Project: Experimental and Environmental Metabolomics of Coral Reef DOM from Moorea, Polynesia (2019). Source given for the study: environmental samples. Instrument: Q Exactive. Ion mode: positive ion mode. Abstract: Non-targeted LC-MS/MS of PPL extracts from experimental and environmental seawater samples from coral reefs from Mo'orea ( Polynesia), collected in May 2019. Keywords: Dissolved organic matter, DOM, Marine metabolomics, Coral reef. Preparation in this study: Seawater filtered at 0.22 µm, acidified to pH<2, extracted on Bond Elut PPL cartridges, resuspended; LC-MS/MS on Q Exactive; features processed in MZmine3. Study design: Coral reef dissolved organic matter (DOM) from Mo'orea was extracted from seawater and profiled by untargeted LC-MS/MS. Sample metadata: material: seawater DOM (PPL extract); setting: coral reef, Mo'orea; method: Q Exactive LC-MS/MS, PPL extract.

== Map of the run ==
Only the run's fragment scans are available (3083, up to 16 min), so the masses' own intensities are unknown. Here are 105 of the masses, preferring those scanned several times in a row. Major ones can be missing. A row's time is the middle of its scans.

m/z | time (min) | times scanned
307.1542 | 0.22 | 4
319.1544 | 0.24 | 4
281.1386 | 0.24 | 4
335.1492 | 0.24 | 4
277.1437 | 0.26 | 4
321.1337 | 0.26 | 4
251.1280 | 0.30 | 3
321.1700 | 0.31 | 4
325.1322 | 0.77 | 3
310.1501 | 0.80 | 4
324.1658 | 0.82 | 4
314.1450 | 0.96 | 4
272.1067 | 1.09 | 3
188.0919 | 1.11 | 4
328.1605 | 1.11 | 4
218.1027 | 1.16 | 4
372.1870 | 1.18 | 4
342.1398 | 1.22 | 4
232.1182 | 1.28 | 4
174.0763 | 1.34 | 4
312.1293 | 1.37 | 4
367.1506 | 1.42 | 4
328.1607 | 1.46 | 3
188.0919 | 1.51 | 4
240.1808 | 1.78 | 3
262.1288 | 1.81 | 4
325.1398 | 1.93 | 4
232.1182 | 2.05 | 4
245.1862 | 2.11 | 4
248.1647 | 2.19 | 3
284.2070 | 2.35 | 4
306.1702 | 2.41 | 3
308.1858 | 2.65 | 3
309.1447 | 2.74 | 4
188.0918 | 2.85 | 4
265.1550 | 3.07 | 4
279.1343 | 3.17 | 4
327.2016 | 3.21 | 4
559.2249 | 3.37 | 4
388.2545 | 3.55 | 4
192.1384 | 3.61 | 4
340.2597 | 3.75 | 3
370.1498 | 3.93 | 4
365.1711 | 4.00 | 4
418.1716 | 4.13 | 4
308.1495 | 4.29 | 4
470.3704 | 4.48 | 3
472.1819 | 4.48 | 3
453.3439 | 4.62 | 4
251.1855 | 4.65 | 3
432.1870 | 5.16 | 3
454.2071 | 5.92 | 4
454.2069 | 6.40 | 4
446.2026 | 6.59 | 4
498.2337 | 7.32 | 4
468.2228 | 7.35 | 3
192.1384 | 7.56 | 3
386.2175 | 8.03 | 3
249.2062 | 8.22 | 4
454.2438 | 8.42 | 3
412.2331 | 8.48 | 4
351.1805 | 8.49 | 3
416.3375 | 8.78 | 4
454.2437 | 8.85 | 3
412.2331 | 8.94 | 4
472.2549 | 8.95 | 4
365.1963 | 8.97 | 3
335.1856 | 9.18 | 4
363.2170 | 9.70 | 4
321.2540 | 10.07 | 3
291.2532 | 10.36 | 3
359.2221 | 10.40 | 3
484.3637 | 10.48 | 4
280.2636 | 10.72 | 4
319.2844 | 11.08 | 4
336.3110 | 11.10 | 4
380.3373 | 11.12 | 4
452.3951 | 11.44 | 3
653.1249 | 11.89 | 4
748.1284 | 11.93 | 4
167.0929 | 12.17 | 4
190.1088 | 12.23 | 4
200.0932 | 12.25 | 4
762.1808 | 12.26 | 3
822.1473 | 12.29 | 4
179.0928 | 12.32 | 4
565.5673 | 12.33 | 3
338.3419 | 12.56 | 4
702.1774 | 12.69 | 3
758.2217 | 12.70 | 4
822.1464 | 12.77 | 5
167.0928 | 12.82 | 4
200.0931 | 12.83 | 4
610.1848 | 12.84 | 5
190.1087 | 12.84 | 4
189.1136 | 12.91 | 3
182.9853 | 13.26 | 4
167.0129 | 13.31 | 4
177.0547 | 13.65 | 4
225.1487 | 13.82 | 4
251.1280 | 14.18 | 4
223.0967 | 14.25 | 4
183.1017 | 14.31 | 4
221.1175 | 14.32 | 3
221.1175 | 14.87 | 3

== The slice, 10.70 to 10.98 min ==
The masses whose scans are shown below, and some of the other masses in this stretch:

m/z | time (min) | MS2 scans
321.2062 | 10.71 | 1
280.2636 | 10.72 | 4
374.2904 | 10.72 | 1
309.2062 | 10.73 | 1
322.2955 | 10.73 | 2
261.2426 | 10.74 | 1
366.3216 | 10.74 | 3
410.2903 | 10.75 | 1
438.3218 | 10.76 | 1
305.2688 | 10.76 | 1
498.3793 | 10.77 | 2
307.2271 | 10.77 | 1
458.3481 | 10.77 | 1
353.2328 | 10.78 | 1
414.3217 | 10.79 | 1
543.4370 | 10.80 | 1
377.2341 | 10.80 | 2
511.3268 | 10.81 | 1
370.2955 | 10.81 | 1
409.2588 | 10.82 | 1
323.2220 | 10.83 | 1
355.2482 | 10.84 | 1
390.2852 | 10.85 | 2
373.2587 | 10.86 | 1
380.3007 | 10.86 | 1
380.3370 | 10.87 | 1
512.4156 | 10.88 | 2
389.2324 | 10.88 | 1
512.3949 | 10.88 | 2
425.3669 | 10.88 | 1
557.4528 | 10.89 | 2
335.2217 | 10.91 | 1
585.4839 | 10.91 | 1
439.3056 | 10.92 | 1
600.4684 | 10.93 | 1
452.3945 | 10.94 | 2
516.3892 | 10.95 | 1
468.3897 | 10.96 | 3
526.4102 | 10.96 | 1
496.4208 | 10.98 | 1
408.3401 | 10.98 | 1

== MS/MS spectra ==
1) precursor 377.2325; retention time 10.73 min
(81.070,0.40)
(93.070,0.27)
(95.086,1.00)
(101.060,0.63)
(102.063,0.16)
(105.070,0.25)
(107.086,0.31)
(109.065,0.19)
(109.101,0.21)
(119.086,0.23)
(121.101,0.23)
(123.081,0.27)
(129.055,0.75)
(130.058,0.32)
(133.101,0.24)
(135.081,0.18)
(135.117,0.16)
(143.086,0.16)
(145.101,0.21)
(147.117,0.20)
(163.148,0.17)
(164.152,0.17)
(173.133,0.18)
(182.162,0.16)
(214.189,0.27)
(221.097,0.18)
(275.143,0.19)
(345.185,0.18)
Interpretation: Ion formula C22H33O5+; adduct and structure open. (p = 1.00).
Fragment ions: 275.143 C20H19O+; 173.133 C13H17+; 163.148 C12H19+; 147.117 C11H15+; 145.101 C11H13+; 143.086 C11H11+; 135.117 C10H15+; 135.081 C9H11O+; 133.101 C10H13+; 129.055 C6H9O3+; 123.081 C8H11O+; 121.101 C9H13+; 119.086 C9H11+; 109.101 C8H13+; 109.065 C7H9O+; 107.086 C8H11+; 105.070 C8H9+; 101.060 C5H9O2+; 95.086 C7H11+; 93.070 C7H9+; 81.070 C6H9+

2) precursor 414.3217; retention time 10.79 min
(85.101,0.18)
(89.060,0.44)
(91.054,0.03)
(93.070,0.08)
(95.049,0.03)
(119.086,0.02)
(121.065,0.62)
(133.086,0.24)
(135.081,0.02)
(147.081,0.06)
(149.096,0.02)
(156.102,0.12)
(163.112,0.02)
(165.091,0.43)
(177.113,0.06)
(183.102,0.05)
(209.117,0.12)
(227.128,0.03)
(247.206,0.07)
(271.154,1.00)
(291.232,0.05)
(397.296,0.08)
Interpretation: Ion formula C23H44NO5+; adduct and structure open. (p = 1.00).
Fragment ions: 397.296 C23H41O5+ (loss of NH3); 271.154 C14H23O5+; 209.117 C12H17O3+; 183.102 C10H15O3+; 165.091 C10H13O2+; 156.102 C8H14NO2+; 147.081 C10H11O+; 121.065 C8H9O+; 93.070 C7H9+; 85.101 C6H13+

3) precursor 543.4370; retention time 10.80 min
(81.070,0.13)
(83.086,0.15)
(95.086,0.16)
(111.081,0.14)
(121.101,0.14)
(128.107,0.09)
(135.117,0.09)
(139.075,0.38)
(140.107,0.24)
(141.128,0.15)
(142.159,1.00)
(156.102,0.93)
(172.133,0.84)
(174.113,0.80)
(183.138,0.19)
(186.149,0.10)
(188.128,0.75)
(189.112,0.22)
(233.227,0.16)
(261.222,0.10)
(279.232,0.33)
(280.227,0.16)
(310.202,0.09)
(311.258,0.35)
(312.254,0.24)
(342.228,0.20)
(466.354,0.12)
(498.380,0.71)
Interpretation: Ion formula C30H59N2O6+; adduct and structure open. (p = 0.91).
Fragment ions: 498.380 C28H52NO6+ (loss of C2H7N); 466.354 C27H48NO5+; 342.228 C18H32NO5+; 312.254 C18H34NO3+; 311.258 C19H35O3+; 280.227 C17H30NO2+; 279.232 C18H31O2+; 261.222 C18H29O+; 233.227 C17H29+; 189.112 C9H17O4+; 188.128 C9H18NO3+; 186.149 C10H20NO2+; 183.138 C11H19O2+; 174.113 C8H16NO3+; 172.133 C9H18NO2+; 156.102 C8H14NO2+; 142.159 C9H20N+; 141.128 C9H17O+; 140.107 C8H14NO+; 139.075 C8H11O2+; 135.117 C10H15+; 128.107 C7H14NO+; 121.101 C9H13+; 111.081 C7H11O+; 95.086 C7H11+; 83.086 C6H11+; 81.070 C6H9+

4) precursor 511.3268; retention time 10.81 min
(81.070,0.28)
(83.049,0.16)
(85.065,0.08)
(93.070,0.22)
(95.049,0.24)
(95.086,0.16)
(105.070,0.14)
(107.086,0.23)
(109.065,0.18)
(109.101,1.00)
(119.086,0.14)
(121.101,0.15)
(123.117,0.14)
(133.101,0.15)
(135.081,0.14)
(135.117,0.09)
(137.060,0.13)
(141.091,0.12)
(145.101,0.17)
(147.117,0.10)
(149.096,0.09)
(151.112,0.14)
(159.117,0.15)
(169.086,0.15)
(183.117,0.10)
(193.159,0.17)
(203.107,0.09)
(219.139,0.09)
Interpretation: Ion formula C28H47O8+; adduct and structure open. (p = 0.99).
Fragment ions: 219.139 C14H19O2+; 203.107 C13H15O2+; 193.159 C13H21O+; 183.117 C14H15+; 169.086 C9H13O3+; 159.117 C12H15+; 151.112 C10H15O+; 149.096 C10H13O+; 147.117 C11H15+; 145.101 C11H13+; 141.091 C8H13O2+; 137.060 C8H9O2+; 135.117 C10H15+; 135.081 C9H11O+; 133.101 C10H13+; 123.117 C9H15+; 121.101 C9H13+; 119.086 C9H11+; 109.101 C8H13+; 109.065 C7H9O+; 107.086 C8H11+; 105.070 C8H9+; 95.086 C7H11+; 95.049 C6H7O+; 93.070 C7H9+; 85.065 C5H9O+; 83.049 C5H7O+; 81.070 C6H9+

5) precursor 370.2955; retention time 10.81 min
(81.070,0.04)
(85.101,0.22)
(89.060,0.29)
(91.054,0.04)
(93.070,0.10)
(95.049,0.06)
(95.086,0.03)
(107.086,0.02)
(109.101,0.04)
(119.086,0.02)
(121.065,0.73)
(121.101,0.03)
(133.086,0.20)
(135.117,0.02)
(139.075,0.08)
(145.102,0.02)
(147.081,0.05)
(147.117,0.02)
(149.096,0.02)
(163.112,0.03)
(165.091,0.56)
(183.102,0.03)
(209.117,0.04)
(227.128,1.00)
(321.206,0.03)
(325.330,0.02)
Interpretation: C21H40NO4+; most likely C21H36O4 as [M+NH4]+. No structure assigned. (p = 0.98).
Fragment ions: 227.128 C12H19O4+; 165.091 C10H13O2+; 147.081 C10H11O+; 139.075 C8H11O2+; 121.065 C8H9O+; 95.049 C6H7O+; 93.070 C7H9+; 91.054 C7H7+; 85.101 C6H13+
Ranked candidates for C21H36O4 [M+NH4]+: CCCCCCC(C)(C)c1ccc(OCCOCCOCCO)cc1: 29%; not listed: 71%

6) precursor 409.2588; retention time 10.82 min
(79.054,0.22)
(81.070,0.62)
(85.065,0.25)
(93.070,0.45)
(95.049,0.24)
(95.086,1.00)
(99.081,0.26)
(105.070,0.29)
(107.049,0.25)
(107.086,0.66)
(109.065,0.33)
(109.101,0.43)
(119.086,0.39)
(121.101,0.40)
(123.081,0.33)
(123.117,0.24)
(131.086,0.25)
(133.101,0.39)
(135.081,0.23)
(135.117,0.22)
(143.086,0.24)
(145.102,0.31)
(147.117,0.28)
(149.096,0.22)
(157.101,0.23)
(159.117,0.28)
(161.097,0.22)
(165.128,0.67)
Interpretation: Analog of 5-[5-(acetyloxymethyl)-1,2,4a-trimethyl-7-oxo-3,4,8,8a-tetrahydro-2H-naphthalen-1-yl]-3-methylpentanoic acid (CC(=O)OCC1=CC(=O)CC2C1(C)CCC(C)C2(C)CCC(C)CC(=O)O); mass difference +30.0106, +CH2O. That gives C23H36O6 ([M+H]+). The scaffold is a hypothesis.
Fragment ions: 165.128 C11H17O+; 161.097 C11H13O+; 159.117 C12H15+; 157.101 C12H13+; 149.096 C10H13O+; 147.117 C11H15+; 145.102 C11H13+; 143.086 C11H11+; 135.117 C10H15+; 135.081 C9H11O+; 133.101 C10H13+; 131.086 C10H11+; 123.117 C9H15+; 123.081 C8H11O+; 121.101 C9H13+; 119.086 C9H11+; 109.101 C8H13+; 109.065 C7H9O+; 107.086 C8H11+; 107.049 C7H7O+; 105.070 C8H9+; 99.081 C6H11O+; 95.086 C7H11+; 95.049 C6H7O+; 93.070 C7H9+; 85.065 C5H9O+; 81.070 C6H9+; 79.054 C6H7+

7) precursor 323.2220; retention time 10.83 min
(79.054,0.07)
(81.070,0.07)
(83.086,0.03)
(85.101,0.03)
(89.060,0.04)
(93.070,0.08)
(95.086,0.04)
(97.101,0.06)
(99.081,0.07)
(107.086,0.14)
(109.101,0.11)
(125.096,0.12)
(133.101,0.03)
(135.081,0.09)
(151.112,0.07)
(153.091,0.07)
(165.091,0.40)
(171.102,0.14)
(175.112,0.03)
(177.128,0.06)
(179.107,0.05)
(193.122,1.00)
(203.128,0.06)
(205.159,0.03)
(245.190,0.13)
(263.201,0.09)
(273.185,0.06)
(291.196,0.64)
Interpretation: Ion formula C19H31O4+; adduct and structure open. (p = 1.00).
Fragment ions: 291.196 C18H27O3+ (loss of CH4O); 273.185 C18H25O2+; 263.201 C17H27O2+ (loss of C2H4O2); 245.190 C17H25O+ (loss of C2H6O3); 203.128 C10H19O4+; 193.122 C12H17O2+; 179.107 C11H15O2+; 177.128 C12H17O+; 171.102 C9H15O3+; 165.091 C10H13O2+; 153.091 C9H13O2+; 151.112 C10H15O+; 135.081 C9H11O+; 125.096 C8H13O+; 109.101 C8H13+; 107.086 C8H11+; 99.081 C6H11O+; 97.101 C7H13+; 95.086 C7H11+; 93.070 C7H9+; 81.070 C6H9+; 79.054 C6H7+

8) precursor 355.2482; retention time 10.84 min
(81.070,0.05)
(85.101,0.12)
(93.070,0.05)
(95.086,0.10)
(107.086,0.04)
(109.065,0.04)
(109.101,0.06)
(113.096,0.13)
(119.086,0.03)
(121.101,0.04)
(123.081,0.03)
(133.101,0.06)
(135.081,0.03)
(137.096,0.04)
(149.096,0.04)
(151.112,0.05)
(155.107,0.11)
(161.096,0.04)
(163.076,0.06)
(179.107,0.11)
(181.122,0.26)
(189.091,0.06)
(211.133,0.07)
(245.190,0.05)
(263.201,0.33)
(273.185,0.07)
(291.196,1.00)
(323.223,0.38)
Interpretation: C20H35O5+; most likely C20H34O5 as [M+H]+. No structure assigned. (p = 0.95).
Fragment ions: 323.223 C19H31O4+ (loss of CH4O); 291.196 C18H27O3+; 273.185 C18H25O2+; 263.201 C17H27O2+ (loss of C3H8O3); 245.190 C17H25O+; 211.133 C12H19O3+; 189.091 C12H13O2+; 181.122 C11H17O2+; 179.107 C11H15O2+; 163.076 C10H11O2+; 161.096 C11H13O+; 155.107 C9H15O2+; 151.112 C10H15O+; 133.101 C10H13+; 113.096 C7H13O+; 109.101 C8H13+; 107.086 C8H11+; 95.086 C7H11+; 93.070 C7H9+; 85.101 C6H13+; 81.070 C6H9+

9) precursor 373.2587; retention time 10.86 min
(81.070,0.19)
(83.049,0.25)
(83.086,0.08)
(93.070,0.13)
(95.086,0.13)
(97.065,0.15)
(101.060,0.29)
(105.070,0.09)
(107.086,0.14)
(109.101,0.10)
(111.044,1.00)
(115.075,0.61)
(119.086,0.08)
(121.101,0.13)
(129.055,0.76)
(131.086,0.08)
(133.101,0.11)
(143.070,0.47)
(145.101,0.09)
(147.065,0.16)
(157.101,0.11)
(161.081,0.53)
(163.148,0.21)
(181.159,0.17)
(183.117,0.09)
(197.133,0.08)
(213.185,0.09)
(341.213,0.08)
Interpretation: C20H37O6+; most likely C20H36O6 as [M+H]+. No structure assigned. (p = 0.98).
Fragment ions: 213.185 C13H25O2+; 197.133 C15H17+; 183.117 C14H15+; 181.159 C12H21O+; 163.148 C12H19+; 161.081 C7H13O4+; 157.101 C12H13+; 147.065 C6H11O4+; 145.101 C11H13+; 143.070 C7H11O3+; 133.101 C10H13+; 131.086 C10H11+; 129.055 C6H9O3+; 121.101 C9H13+; 119.086 C9H11+; 115.075 C6H11O2+; 111.044 C6H7O2+; 109.101 C8H13+; 107.086 C8H11+; 105.070 C8H9+; 101.060 C5H9O2+; 97.065 C6H9O+; 95.086 C7H11+; 93.070 C7H9+; 83.086 C6H11+; 83.049 C5H7O+; 81.070 C6H9+

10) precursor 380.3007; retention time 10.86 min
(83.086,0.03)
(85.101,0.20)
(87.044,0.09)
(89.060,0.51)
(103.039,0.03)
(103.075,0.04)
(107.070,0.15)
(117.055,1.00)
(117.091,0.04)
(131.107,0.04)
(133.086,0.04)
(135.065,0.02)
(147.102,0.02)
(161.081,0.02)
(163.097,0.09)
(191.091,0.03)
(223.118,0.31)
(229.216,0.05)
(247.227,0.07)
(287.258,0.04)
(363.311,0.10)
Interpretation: C19H42NO6+; most likely C19H38O6 as [M+NH4]+. No structure assigned. (p = 0.98).
Fragment ions: 287.258 C17H35O3+ (loss of C2H7NO3); 247.227 C14H31O3+; 229.216 C14H29O2+; 223.118 C9H19O6+; 163.097 C7H15O4+; 131.107 C7H15O2+; 117.091 C6H13O2+; 117.055 C5H9O3+; 107.070 C4H11O3+; 89.060 C4H9O2+; 87.044 C4H7O2+; 85.101 C6H13+
Ranked candidates for C19H38O6 [M+NH4]+: methyl 2-[2-[2-(2-decoxyethoxy)ethoxy]ethoxy]acetate, CCCCCCCCCCOCCOCCOCCOCC(=O)OC: 46%; not listed: 54%

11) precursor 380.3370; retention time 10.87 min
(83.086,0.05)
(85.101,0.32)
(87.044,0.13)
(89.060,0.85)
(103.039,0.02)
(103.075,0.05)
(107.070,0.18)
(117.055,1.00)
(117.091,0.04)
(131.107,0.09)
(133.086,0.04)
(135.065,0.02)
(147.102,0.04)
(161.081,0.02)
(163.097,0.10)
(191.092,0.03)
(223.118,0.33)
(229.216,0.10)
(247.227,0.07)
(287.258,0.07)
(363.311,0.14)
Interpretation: [M+NH4]+ of C20H42O5; a weak lead is 3,6,9,12-Tetraoxatetracosan-1-ol, CCCCCCCCCCCCOCCOCCOCCOCCO or something close to it. (p = 0.67). Likely class: Organooxygen compounds.
Fragment ions: 363.311 C20H43O5+ (loss of NH3); 287.258 C17H35O3+; 247.227 C14H31O3+; 163.097 C7H15O4+; 131.107 C7H15O2+; 117.091 C6H13O2+; 117.055 C5H9O3+; 107.070 C4H11O3+; 103.075 C5H11O2+; 87.044 C4H7O2+; 85.101 C6H13+; 83.086 C6H11+

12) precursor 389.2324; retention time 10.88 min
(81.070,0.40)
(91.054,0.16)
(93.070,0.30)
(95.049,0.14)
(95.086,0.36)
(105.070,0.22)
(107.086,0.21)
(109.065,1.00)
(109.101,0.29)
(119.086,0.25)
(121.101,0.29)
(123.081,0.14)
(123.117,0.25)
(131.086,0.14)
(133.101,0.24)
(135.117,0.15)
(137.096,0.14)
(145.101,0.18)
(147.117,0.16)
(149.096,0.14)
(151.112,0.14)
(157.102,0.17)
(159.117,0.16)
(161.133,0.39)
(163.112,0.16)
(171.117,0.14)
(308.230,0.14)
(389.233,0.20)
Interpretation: Ion formula C23H33O5+; adduct and structure open. (p = 1.00).
Fragment ions: 389.233 C23H33O5+ precursor; 171.117 C13H15+; 163.112 C11H15O+; 161.133 C12H17+; 159.117 C12H15+; 157.102 C12H13+; 151.112 C10H15O+; 149.096 C10H13O+; 147.117 C11H15+; 145.101 C11H13+; 137.096 C9H13O+; 135.117 C10H15+; 133.101 C10H13+; 131.086 C10H11+; 123.117 C9H15+; 123.081 C8H11O+; 121.101 C9H13+; 119.086 C9H11+; 109.101 C8H13+; 109.065 C7H9O+; 107.086 C8H11+; 105.070 C8H9+; 95.086 C7H11+; 95.049 C6H7O+; 93.070 C7H9+; 91.054 C7H7+; 81.070 C6H9+

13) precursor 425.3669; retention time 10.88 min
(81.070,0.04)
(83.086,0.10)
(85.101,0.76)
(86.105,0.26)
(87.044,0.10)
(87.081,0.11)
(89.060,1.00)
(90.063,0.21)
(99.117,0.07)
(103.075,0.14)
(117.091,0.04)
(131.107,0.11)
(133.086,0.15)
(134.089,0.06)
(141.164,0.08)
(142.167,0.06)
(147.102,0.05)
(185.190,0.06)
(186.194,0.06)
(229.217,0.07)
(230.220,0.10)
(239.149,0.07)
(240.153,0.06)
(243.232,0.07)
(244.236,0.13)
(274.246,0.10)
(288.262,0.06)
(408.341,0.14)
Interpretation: [M+NH4]+ of C22H46O6; a weak lead is Laureth-5, CCCCCCCCCCCCOCCOCCOCCOCCOCCO or something close to it. (p = 0.66) Likely class: Organooxygen compounds. The selected precursor is its M+1 isotope peak.

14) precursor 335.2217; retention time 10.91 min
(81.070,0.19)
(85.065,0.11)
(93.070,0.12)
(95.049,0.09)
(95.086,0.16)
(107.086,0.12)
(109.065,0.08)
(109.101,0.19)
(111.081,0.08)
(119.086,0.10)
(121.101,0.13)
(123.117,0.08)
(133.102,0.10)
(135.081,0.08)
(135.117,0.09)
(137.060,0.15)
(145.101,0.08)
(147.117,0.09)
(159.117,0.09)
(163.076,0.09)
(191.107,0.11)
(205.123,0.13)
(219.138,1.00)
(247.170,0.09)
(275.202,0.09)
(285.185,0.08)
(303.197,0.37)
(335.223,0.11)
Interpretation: Ion formula C20H31O4+; adduct and structure open. (p = 1.00).
Fragment ions: 335.223 C20H31O4+ precursor; 303.197 C19H27O3+ (loss of CH4O); 285.185 C19H25O2+; 247.170 C16H23O2+ (loss of C4H8O2); 219.138 C14H19O2+; 205.123 C13H17O2+; 191.107 C12H15O2+; 163.076 C10H11O2+; 159.117 C12H15+; 147.117 C11H15+; 145.101 C11H13+; 137.060 C8H9O2+; 135.117 C10H15+; 135.081 C9H11O+; 133.102 C10H13+; 123.117 C9H15+; 121.101 C9H13+; 119.086 C9H11+; 111.081 C7H11O+; 109.101 C8H13+; 109.065 C7H9O+; 107.086 C8H11+; 95.086 C7H11+; 95.049 C6H7O+; 93.070 C7H9+; 85.065 C5H9O+; 81.070 C6H9+

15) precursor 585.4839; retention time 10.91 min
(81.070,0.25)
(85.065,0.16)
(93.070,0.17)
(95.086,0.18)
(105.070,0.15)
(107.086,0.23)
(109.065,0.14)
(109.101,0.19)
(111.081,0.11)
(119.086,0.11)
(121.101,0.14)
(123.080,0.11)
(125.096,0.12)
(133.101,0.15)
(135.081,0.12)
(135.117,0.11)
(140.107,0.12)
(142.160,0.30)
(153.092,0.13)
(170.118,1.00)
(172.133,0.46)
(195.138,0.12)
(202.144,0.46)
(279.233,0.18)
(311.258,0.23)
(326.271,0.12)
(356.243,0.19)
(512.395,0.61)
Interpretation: Ion formula probably C33H65N2O6+. (p = 0.54).
Fragment ions: 512.395 C29H54NO6+ (loss of C4H11N); 356.243 C19H34NO5+; 311.258 C19H35O3+; 279.233 C18H31O2+; 202.144 C10H20NO3+; 195.138 C12H19O2+; 172.133 C9H18NO2+; 170.118 C9H16NO2+; 153.092 C9H13O2+; 142.160 C9H20N+; 140.107 C8H14NO+; 135.117 C10H15+; 135.081 C9H11O+; 133.101 C10H13+; 125.096 C8H13O+; 123.080 C8H11O+; 121.101 C9H13+; 119.086 C9H11+; 111.081 C7H11O+; 109.101 C8H13+; 109.065 C7H9O+; 107.086 C8H11+; 105.070 C8H9+; 95.086 C7H11+; 93.070 C7H9+; 85.065 C5H9O+; 81.070 C6H9+

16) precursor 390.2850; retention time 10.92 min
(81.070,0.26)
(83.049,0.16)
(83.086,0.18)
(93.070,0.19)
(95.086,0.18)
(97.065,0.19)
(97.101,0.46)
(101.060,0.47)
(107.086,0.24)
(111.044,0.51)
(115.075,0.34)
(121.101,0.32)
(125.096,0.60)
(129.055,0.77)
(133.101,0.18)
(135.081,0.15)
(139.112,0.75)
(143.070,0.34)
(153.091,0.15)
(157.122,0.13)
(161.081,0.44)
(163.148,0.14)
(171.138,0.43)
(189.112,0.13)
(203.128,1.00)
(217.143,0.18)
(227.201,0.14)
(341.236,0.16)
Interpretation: Appears at about the same time as scan 9, and the two masses fit one molecule, C20H36O6, as [M+H]+ there and [M+NH4]+ here. That would make the ion C20H40NO6+.
Fragment ions: 227.201 C14H27O2+; 217.143 C11H21O4+; 203.128 C10H19O4+; 189.112 C9H17O4+; 171.138 C10H19O2+; 163.148 C12H19+; 161.081 C7H13O4+; 157.122 C9H17O2+; 153.091 C9H13O2+; 143.070 C7H11O3+; 139.112 C9H15O+; 135.081 C9H11O+; 133.101 C10H13+; 129.055 C6H9O3+; 125.096 C8H13O+; 121.101 C9H13+; 115.075 C6H11O2+; 111.044 C6H7O2+; 107.086 C8H11+; 101.060 C5H9O2+; 97.101 C7H13+; 97.065 C6H9O+; 95.086 C7H11+; 93.070 C7H9+; 83.086 C6H11+; 83.049 C5H7O+; 81.070 C6H9+

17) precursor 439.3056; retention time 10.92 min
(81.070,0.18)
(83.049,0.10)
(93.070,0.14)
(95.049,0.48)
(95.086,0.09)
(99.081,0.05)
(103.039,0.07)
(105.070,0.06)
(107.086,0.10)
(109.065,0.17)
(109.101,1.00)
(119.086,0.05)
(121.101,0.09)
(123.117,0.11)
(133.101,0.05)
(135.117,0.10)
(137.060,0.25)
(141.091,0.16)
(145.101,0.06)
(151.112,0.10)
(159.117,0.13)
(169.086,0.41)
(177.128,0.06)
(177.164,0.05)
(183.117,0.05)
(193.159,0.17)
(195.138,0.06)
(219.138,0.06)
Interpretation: Ion formula C25H43O6+; adduct and structure open. (p = 0.99).
Fragment ions: 219.138 C14H19O2+; 195.138 C12H19O2+; 193.159 C13H21O+; 183.117 C14H15+; 177.164 C13H21+; 177.128 C12H17O+; 169.086 C9H13O3+; 159.117 C12H15+; 151.112 C10H15O+; 145.101 C11H13+; 141.091 C8H13O2+; 137.060 C8H9O2+; 135.117 C10H15+; 133.101 C10H13+; 123.117 C9H15+; 121.101 C9H13+; 119.086 C9H11+; 109.101 C8H13+; 109.065 C7H9O+; 107.086 C8H11+; 105.070 C8H9+; 103.039 C4H7O3+; 99.081 C6H11O+; 95.086 C7H11+; 95.049 C6H7O+; 93.070 C7H9+; 83.049 C5H7O+; 81.070 C6H9+

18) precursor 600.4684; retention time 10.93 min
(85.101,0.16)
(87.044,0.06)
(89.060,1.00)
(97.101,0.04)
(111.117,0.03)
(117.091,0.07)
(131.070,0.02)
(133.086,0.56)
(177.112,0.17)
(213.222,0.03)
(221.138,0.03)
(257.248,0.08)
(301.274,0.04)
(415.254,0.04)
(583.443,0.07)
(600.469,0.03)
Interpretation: [M+NH4]+ of C30H62O10; a weak lead is CCCCCCCCCCOCC(C)OCC(C)OCCOCCOCCOCCOCCOCCOCCO or something close to it. (p = 0.50). Likely class: Organooxygen compounds.
Fragment ions: 600.469 C30H66NO10+ precursor; 583.443 C30H63O10+ (loss of NH3); 301.274 C18H37O3+; 257.248 C16H33O2+; 177.112 C8H17O4+; 133.086 C6H13O3+; 117.091 C6H13O2+; 97.101 C7H13+; 89.060 C4H9O2+; 87.044 C4H7O2+; 85.101 C6H13+

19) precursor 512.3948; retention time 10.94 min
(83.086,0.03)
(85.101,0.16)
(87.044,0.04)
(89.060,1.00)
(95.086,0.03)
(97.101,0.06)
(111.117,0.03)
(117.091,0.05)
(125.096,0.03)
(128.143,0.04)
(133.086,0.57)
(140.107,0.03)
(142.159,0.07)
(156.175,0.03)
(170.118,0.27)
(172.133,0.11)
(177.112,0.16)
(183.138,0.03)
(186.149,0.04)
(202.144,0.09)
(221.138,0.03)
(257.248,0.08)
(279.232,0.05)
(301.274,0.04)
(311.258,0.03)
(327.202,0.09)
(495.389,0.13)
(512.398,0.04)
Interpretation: Ion formula probably C29H54NO6+. (p = 0.75).
Fragment ions: 512.398 C29H54NO6+ precursor; 301.274 C18H37O3+; 279.232 C18H31O2+; 257.248 C16H33O2+; 202.144 C10H20NO3+; 172.133 C9H18NO2+; 170.118 C9H16NO2+; 142.159 C9H20N+; 117.091 C6H13O2+; 97.101 C7H13+; 85.101 C6H13+

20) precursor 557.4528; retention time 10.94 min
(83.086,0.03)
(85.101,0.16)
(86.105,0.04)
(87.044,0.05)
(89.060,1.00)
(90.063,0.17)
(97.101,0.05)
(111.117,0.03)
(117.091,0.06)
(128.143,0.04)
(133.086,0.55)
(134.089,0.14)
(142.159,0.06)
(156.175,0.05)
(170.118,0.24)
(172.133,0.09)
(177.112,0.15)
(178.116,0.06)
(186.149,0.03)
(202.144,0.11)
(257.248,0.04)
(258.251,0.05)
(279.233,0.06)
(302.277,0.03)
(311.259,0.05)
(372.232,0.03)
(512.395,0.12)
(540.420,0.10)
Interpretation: Ion formula C31H61N2O6+; adduct and structure open. This scan alone may not settle the call. (p = 0.96).
Fragment ions: 512.395 C29H54NO6+ (loss of C2H7N); 311.259 C19H35O3+; 279.233 C18H31O2+; 257.248 C16H33O2+; 202.144 C10H20NO3+; 172.133 C9H18NO2+; 170.118 C9H16NO2+; 156.175 C10H22N+; 142.159 C9H20N+; 117.091 C6H13O2+; 97.101 C7H13+; 87.044 C4H7O2+; 85.101 C6H13+

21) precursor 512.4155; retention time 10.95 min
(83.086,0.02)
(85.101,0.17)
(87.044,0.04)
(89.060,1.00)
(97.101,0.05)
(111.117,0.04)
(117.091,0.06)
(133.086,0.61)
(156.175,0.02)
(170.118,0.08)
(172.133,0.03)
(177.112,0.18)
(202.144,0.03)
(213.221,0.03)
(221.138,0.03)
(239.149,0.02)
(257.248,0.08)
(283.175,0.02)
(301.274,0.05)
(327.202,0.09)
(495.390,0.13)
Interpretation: Ion formula C26H58NO8+; adduct and structure open. (p = 0.99). Likely class: Organooxygen compounds.
Fragment ions: 495.390 C26H55O8+ (loss of NH3); 327.202 C14H31O8+; 257.248 C16H33O2+; 177.112 C8H17O4+; 170.118 C9H16NO2+; 133.086 C6H13O3+; 117.091 C6H13O2+; 97.101 C7H13+; 89.060 C4H9O2+; 85.101 C6H13+

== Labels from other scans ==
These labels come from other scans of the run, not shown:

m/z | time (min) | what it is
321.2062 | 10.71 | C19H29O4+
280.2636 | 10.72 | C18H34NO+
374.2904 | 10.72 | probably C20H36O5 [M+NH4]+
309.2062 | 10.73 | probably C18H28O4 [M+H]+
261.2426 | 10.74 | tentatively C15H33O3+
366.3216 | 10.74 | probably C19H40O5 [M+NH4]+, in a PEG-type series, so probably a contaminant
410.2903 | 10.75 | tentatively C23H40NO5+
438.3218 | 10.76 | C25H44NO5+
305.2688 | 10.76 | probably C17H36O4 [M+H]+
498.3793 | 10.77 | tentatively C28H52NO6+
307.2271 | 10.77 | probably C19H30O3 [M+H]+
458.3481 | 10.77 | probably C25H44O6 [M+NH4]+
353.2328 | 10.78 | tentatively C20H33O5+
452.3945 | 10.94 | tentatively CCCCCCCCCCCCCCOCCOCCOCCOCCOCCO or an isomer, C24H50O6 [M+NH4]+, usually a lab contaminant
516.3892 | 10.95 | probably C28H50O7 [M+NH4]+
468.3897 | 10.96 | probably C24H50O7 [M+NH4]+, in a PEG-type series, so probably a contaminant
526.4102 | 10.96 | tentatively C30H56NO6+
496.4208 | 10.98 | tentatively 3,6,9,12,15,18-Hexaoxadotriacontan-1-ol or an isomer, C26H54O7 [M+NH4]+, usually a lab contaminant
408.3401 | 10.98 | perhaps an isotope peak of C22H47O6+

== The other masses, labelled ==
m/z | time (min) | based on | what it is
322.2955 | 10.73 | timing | probably [M+NH4]+ of the molecule that gives 305.2688 (C17H36O4)
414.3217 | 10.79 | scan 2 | C23H44NO5+
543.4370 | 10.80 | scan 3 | C30H59N2O6+
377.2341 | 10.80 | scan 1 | C22H33O5+
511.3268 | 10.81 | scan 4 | C28H47O8+
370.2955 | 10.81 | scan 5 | probably C21H36O4 [M+NH4]+
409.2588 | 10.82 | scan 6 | probably C23H36O6 [M+H]+
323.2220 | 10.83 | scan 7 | C19H31O4+
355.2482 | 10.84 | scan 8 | probably C20H34O5 [M+H]+
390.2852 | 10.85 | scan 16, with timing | probably [M+NH4]+ of the molecule that gives 373.2587 (C20H36O6)
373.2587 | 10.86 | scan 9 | probably C20H36O6 [M+H]+
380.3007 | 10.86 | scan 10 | probably C19H38O6 [M+NH4]+
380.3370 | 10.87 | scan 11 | tentatively 3,6,9,12-Tetraoxatetracosan-1-ol or an isomer, C20H42O5 [M+NH4]+, usually a lab contaminant
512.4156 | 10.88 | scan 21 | C26H58NO8+, in a PEG-type series, so probably a contaminant
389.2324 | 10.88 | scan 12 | C23H33O5+
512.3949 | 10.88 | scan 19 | tentatively C29H54NO6+
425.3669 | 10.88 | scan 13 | perhaps an isotope peak of C22H50NO6+
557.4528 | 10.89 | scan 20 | probably C31H61N2O6+
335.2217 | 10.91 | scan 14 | C20H31O4+
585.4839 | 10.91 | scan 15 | tentatively C33H65N2O6+
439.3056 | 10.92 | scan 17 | C25H43O6+
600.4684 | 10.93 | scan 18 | tentatively CCCCCCCCCCOCC(C)OCC(C)OCCOCCOCCOCCOCCOCCOCCO or an isomer, C30H62O10 [M+NH4]+, usually a lab contaminant

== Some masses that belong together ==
- At 10.76 min, 2 masses probably come from one molecule, C17H36O4: 305.2688 [M+H]+ and 322.2955 [M+NH4]+.
- At 10.86 min, 2 masses probably come from one molecule, C20H36O6: 373.2587 [M+H]+ and 390.2852 [M+NH4]+.